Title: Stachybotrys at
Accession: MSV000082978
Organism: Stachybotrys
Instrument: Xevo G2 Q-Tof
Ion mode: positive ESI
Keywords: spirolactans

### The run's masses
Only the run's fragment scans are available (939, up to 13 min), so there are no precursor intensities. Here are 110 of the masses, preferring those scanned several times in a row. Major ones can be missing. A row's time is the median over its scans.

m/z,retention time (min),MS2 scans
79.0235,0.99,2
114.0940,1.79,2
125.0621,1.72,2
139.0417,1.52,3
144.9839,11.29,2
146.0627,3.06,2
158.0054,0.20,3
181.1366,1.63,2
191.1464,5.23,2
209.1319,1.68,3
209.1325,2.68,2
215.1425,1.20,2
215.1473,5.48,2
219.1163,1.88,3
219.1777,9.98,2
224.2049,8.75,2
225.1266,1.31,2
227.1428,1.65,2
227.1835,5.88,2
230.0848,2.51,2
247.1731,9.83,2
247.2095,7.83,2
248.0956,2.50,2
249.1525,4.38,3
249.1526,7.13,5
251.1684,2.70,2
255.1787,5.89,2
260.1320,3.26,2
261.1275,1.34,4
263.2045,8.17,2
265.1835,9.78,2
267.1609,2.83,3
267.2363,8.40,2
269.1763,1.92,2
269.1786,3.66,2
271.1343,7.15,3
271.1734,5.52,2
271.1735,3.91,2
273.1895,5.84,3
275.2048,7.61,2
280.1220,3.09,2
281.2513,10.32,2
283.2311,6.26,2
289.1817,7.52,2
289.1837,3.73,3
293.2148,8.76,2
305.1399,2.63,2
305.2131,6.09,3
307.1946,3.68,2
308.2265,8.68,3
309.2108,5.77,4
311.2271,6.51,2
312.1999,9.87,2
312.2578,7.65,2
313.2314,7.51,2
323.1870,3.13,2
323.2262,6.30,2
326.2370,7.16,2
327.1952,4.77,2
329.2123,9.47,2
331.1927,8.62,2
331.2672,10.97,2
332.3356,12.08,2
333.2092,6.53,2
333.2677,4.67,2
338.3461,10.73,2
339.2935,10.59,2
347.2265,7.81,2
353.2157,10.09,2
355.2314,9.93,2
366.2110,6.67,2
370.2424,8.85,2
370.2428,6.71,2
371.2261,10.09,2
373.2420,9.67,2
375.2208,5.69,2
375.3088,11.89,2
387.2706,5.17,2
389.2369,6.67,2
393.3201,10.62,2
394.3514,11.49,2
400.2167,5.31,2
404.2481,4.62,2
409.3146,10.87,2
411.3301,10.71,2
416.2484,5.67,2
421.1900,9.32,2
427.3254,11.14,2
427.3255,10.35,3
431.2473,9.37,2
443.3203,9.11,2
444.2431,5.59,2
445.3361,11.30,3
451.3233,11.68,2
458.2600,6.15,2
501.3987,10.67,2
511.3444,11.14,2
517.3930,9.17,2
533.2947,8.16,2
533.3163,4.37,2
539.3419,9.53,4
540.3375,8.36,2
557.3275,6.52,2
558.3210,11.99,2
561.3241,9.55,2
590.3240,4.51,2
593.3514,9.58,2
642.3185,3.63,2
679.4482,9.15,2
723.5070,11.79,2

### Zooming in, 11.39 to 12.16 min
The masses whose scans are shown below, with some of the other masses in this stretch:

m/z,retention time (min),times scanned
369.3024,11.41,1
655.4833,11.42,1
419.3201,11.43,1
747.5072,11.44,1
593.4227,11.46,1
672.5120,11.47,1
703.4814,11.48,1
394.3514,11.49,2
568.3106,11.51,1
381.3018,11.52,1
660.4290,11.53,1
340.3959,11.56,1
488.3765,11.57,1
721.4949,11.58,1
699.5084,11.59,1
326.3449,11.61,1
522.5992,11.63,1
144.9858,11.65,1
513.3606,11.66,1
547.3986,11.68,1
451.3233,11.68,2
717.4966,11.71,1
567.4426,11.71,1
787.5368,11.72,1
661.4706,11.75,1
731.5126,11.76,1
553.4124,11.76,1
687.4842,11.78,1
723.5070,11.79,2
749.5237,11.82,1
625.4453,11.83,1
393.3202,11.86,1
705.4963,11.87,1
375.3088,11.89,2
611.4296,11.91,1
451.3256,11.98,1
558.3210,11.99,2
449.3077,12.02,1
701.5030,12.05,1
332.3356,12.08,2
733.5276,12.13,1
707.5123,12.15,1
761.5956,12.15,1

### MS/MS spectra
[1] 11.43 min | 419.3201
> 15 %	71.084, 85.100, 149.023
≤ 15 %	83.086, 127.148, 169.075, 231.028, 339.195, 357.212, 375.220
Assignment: Ion formula C26H43O4+; adduct and structure open. (p = 1.00). Likely class: Benzene and substituted derivatives.
Structure candidates for C26H42O4 [M+H]+, most likely first: Diisononyl phthalate, CC(C)CCCCCCOC(=O)c1ccccc1C(=O)OCCCCCCC(C)C: 7% | 2-(15-methylheptadecoxycarbonyl)benzoic acid, CCC(C)CCCCCCCCCCCCCCOC(=O)c1ccccc1C(=O)O: 6% | bis(4,6-dimethylheptyl) benzene-1,2-dicarboxylate, CC(C)CC(C)CCCOC(=O)c1ccccc1C(=O)OCCCC(C)CC(C)C: 5% | Octyl decyl phthalate, CCCCCCCCCCOC(=O)c1ccccc1C(=O)OCCCCCCCC: 5% | something else: 77%
Peak formulas, by exact mass: 149.023 C8H5O3+ | 127.148 C9H19+ | 85.100 C6H13+ | 83.086 C6H11+ | 71.084 C5H11+

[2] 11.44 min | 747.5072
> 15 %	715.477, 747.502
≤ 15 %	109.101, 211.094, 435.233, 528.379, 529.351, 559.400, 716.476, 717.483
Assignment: By mass alone: 109.101 C8H13+.

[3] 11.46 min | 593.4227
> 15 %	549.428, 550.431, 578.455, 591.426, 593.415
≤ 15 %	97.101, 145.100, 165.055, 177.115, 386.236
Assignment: Neutral losses: CO2 to 549.428. By mass alone: 97.101 C7H13+.

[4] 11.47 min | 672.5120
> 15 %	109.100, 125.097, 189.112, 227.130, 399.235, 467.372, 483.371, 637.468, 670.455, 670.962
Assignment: Ion formula probably C37H70NO9+. A better scan would help confirm this. (p = 0.78).
Peak formulas, by exact mass: 637.468 C37H65O8+ (H2O + NH3 lost) | 467.372 C28H51O5+ | 399.235 C21H35O7+ | 227.130 C15H17NO+• | 189.112 C9H17O4+ | 109.100 C8H13+

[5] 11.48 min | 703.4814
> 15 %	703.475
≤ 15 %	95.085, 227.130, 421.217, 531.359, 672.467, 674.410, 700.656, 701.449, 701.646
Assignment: By mass alone: 95.085 C7H11+.

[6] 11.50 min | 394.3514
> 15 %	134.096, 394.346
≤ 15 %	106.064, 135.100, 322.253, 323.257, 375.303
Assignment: Likely DODPA, CC(C)(C)CC(C)(C)c1ccc(Nc2ccc(C(C)(C)CC(C)(C)C)cc2)cc1 (C28H43N, [M+H]+). (p = 0.79).
Structure candidates for C28H43N [M+H]+, most likely first: DODPA, CC(C)(C)CC(C)(C)c1ccc(Nc2ccc(C(C)(C)CC(C)(C)C)cc2)cc1: 79% | something else: 21%
Peak formulas, by exact mass: 394.346 precursor | 322.253 C23H32N+ (piece *C(C)(C)c1ccc(Nc2ccc(C(C)(C)CC(C)(C)C)cc2)cc1) | 134.096 C9H12N+ | 106.064 C7H8N+

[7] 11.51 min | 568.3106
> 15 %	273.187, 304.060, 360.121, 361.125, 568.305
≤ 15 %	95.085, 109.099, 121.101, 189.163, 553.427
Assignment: By mass alone: 121.101 C9H13+, 95.085 C7H11+.

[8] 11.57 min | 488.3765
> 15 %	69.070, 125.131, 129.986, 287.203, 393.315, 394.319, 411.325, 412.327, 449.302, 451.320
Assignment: Ion formula probably C30H50NO4+. (p = 0.83). Likely class: Steroids and steroid derivatives.
Peak formulas, by exact mass: 411.325 C28H43O2+ (C2H7NO2 lost) | 393.315 C28H41O+ | 125.131 C9H17+ | 69.070 C5H9+

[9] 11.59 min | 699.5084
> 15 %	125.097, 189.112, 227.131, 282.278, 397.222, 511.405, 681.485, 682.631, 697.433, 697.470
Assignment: Ion formula probably C39H71O10+. A better scan would help confirm this.

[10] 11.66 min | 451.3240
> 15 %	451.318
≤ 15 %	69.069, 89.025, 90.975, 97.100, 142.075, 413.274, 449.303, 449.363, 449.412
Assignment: By mass alone: 97.100 C7H13+, 69.069 C5H9+.

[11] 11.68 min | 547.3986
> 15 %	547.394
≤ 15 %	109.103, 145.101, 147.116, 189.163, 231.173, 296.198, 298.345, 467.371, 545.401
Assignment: By mass alone: 147.116 C11H15+, 145.101 C11H13+.

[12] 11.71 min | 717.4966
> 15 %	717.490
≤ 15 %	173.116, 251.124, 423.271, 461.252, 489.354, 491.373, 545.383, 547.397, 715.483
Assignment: Unknown.

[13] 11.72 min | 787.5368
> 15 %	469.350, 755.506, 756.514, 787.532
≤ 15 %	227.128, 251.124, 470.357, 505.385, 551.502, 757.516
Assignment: No annotation.

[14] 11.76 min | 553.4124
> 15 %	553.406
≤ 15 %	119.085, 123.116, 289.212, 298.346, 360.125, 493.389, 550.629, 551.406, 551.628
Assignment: By mass alone: 123.116 C9H15+, 119.085 C9H11+.

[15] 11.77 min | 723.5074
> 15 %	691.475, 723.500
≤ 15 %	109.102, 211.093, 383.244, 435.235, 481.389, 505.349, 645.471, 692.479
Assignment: Neutral losses: CH4O to 691.475. By mass alone: 109.102 C8H13+.

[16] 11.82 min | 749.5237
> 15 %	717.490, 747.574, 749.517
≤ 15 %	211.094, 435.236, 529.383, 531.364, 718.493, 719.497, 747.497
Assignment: Neutral losses: CH4O to 717.490.

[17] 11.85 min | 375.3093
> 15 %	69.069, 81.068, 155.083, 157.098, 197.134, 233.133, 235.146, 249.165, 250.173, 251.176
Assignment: Ion formula probably C28H39+. This ion alone may not settle the call.

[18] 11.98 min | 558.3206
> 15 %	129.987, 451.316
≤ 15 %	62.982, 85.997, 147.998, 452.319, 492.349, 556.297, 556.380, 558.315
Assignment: Ranked ion formulas (unconfirmed): C26H50NNaO8P+, score 0.10.

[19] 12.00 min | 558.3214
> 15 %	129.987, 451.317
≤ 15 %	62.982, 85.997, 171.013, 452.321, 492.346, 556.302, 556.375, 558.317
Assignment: Ranked ion formulas (unconfirmed): C26H50NNaO8P+, score 0.31.

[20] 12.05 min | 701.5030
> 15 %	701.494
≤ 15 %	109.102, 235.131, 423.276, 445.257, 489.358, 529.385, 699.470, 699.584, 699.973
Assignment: By mass alone: 109.102 C8H13+.

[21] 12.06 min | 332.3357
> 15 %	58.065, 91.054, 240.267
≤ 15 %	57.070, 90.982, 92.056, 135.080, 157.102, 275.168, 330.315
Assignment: [M]+ of C23H42N: Benzyl-dimethyl-tetradecylammonium, CCCCCCCCCCCCCC[N+](C)(C)Cc1ccccc1, or an isomer much like it. (p = 0.93). Likely class: Benzene and substituted derivatives.
Peak formulas, by exact mass: 240.267 C16H34N+ (C7H8 lost) | 91.054 C7H7+ | 58.065 C3H8N+ | 57.070 C4H9+

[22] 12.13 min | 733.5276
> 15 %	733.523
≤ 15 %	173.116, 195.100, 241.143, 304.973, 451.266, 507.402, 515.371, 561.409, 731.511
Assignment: Likely formula C41H74O9 ([M+Na]+, ion C41H74NaO9+). A better scan would help confirm this. (p = 0.88).
Peak formulas, by exact mass: 733.523 precursor | 561.409 C32H58NaO6+ | 515.371 C30H52NaO5+ | 241.143 C13H21O4+ | 195.100 C11H15O3+ | 173.116 C9H17O3+

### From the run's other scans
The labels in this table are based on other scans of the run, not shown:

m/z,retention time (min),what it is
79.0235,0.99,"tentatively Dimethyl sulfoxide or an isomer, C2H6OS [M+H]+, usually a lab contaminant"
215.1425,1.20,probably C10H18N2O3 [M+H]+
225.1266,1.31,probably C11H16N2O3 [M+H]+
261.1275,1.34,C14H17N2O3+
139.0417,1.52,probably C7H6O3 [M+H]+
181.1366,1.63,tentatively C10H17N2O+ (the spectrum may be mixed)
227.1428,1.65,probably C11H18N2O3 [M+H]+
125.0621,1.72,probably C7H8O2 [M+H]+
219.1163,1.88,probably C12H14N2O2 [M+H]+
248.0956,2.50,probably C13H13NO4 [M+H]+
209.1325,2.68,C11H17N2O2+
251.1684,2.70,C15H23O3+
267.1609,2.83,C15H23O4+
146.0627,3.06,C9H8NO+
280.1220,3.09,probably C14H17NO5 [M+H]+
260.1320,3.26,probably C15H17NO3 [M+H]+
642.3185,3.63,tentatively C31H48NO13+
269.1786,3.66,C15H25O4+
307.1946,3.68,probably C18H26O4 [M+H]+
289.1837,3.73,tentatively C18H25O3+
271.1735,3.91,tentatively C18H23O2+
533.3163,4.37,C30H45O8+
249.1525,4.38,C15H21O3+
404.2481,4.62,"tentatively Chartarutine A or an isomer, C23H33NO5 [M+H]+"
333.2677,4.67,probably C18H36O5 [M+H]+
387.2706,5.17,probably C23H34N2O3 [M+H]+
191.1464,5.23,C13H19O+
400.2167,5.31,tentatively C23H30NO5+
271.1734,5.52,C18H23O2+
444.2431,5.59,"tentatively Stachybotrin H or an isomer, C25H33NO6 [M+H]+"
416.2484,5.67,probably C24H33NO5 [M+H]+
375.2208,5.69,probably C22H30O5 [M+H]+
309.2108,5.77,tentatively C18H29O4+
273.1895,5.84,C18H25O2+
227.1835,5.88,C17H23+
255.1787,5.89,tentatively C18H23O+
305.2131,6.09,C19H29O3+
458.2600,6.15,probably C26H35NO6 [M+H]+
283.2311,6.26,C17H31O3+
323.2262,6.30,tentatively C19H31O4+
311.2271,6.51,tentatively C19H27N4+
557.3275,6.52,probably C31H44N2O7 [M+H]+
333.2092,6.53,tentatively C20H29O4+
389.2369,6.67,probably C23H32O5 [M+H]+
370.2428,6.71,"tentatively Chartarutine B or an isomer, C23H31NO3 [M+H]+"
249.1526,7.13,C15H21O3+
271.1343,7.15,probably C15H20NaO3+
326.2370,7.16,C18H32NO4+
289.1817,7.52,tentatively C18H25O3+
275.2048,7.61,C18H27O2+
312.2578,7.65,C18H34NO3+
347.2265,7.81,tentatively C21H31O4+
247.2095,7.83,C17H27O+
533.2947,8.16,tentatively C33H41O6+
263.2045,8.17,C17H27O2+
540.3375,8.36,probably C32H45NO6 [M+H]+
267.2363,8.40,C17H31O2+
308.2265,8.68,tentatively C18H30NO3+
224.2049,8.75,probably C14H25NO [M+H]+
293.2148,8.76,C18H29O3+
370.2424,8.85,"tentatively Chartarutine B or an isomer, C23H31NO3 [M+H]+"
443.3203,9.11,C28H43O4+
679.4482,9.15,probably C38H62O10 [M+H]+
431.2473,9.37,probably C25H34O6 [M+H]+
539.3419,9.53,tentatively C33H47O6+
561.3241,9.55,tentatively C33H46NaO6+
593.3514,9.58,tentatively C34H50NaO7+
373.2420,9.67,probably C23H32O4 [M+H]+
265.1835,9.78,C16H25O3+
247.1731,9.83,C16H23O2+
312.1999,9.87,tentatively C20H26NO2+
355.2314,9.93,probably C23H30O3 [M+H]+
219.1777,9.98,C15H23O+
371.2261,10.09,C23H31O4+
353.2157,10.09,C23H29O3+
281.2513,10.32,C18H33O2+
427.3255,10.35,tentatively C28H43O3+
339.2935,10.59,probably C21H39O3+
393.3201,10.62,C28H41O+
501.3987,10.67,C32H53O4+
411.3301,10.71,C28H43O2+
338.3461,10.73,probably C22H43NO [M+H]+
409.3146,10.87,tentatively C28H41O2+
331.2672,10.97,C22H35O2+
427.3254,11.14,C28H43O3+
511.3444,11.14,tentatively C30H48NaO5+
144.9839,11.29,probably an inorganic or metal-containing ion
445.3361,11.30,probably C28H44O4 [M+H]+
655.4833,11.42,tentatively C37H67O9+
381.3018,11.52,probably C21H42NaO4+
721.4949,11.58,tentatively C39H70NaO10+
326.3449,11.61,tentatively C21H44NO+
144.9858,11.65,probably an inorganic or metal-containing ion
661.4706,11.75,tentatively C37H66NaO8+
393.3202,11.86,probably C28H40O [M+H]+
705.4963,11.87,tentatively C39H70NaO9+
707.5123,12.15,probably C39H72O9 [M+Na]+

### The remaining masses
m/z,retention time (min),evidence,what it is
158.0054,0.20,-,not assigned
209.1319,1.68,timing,probably [M+H-H2O]+ of the molecule that gives 227.1428 (C11H18N2O3)
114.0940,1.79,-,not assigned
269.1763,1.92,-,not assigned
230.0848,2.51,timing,probably [M+H-H2O]+ of the molecule that gives 248.0956 (C13H13NO4)
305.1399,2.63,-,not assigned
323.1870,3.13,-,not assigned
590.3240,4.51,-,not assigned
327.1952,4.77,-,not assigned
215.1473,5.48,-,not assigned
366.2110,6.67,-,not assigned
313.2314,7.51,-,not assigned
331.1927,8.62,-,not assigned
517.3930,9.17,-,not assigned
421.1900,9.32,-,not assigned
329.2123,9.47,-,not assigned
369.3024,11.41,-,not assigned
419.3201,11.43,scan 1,C26H43O4+
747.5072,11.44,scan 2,not assigned
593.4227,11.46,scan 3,not assigned
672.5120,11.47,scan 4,tentatively C37H70NO9+
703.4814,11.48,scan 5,not assigned
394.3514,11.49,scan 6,"likely DODPA, C28H43N [M+H]+, usually a lab contaminant"
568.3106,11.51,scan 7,not assigned
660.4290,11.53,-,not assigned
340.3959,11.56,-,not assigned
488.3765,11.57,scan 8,tentatively C30H50NO4+
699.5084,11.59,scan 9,tentatively C39H71O10+
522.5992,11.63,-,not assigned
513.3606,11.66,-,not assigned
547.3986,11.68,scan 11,not assigned
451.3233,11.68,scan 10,not assigned
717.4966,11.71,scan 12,not assigned
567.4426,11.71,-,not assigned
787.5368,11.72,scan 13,not assigned
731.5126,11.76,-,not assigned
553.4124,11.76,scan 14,not assigned
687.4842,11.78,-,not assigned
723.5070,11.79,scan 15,not assigned
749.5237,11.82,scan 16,not assigned
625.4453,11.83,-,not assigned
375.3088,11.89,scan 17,tentatively C28H39+
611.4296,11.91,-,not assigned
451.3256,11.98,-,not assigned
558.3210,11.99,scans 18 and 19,not assigned
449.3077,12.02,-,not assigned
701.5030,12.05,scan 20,not assigned
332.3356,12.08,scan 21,"Benzyl-dimethyl-tetradecylammonium or an isomer, C23H42N [M]+, usually a lab contaminant"
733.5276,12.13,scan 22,probably C41H74O9 [M+Na]+
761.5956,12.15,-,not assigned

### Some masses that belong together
- At 1.65 min, 2 masses probably come from one molecule, C11H18N2O3: 227.1428 [M+H]+ and 209.1319 [M+H-H2O]+.
- At 2.50 min, 2 masses probably come from one molecule, C13H13NO4: 248.0956 [M+H]+ and 230.0848 [M+H-H2O]+.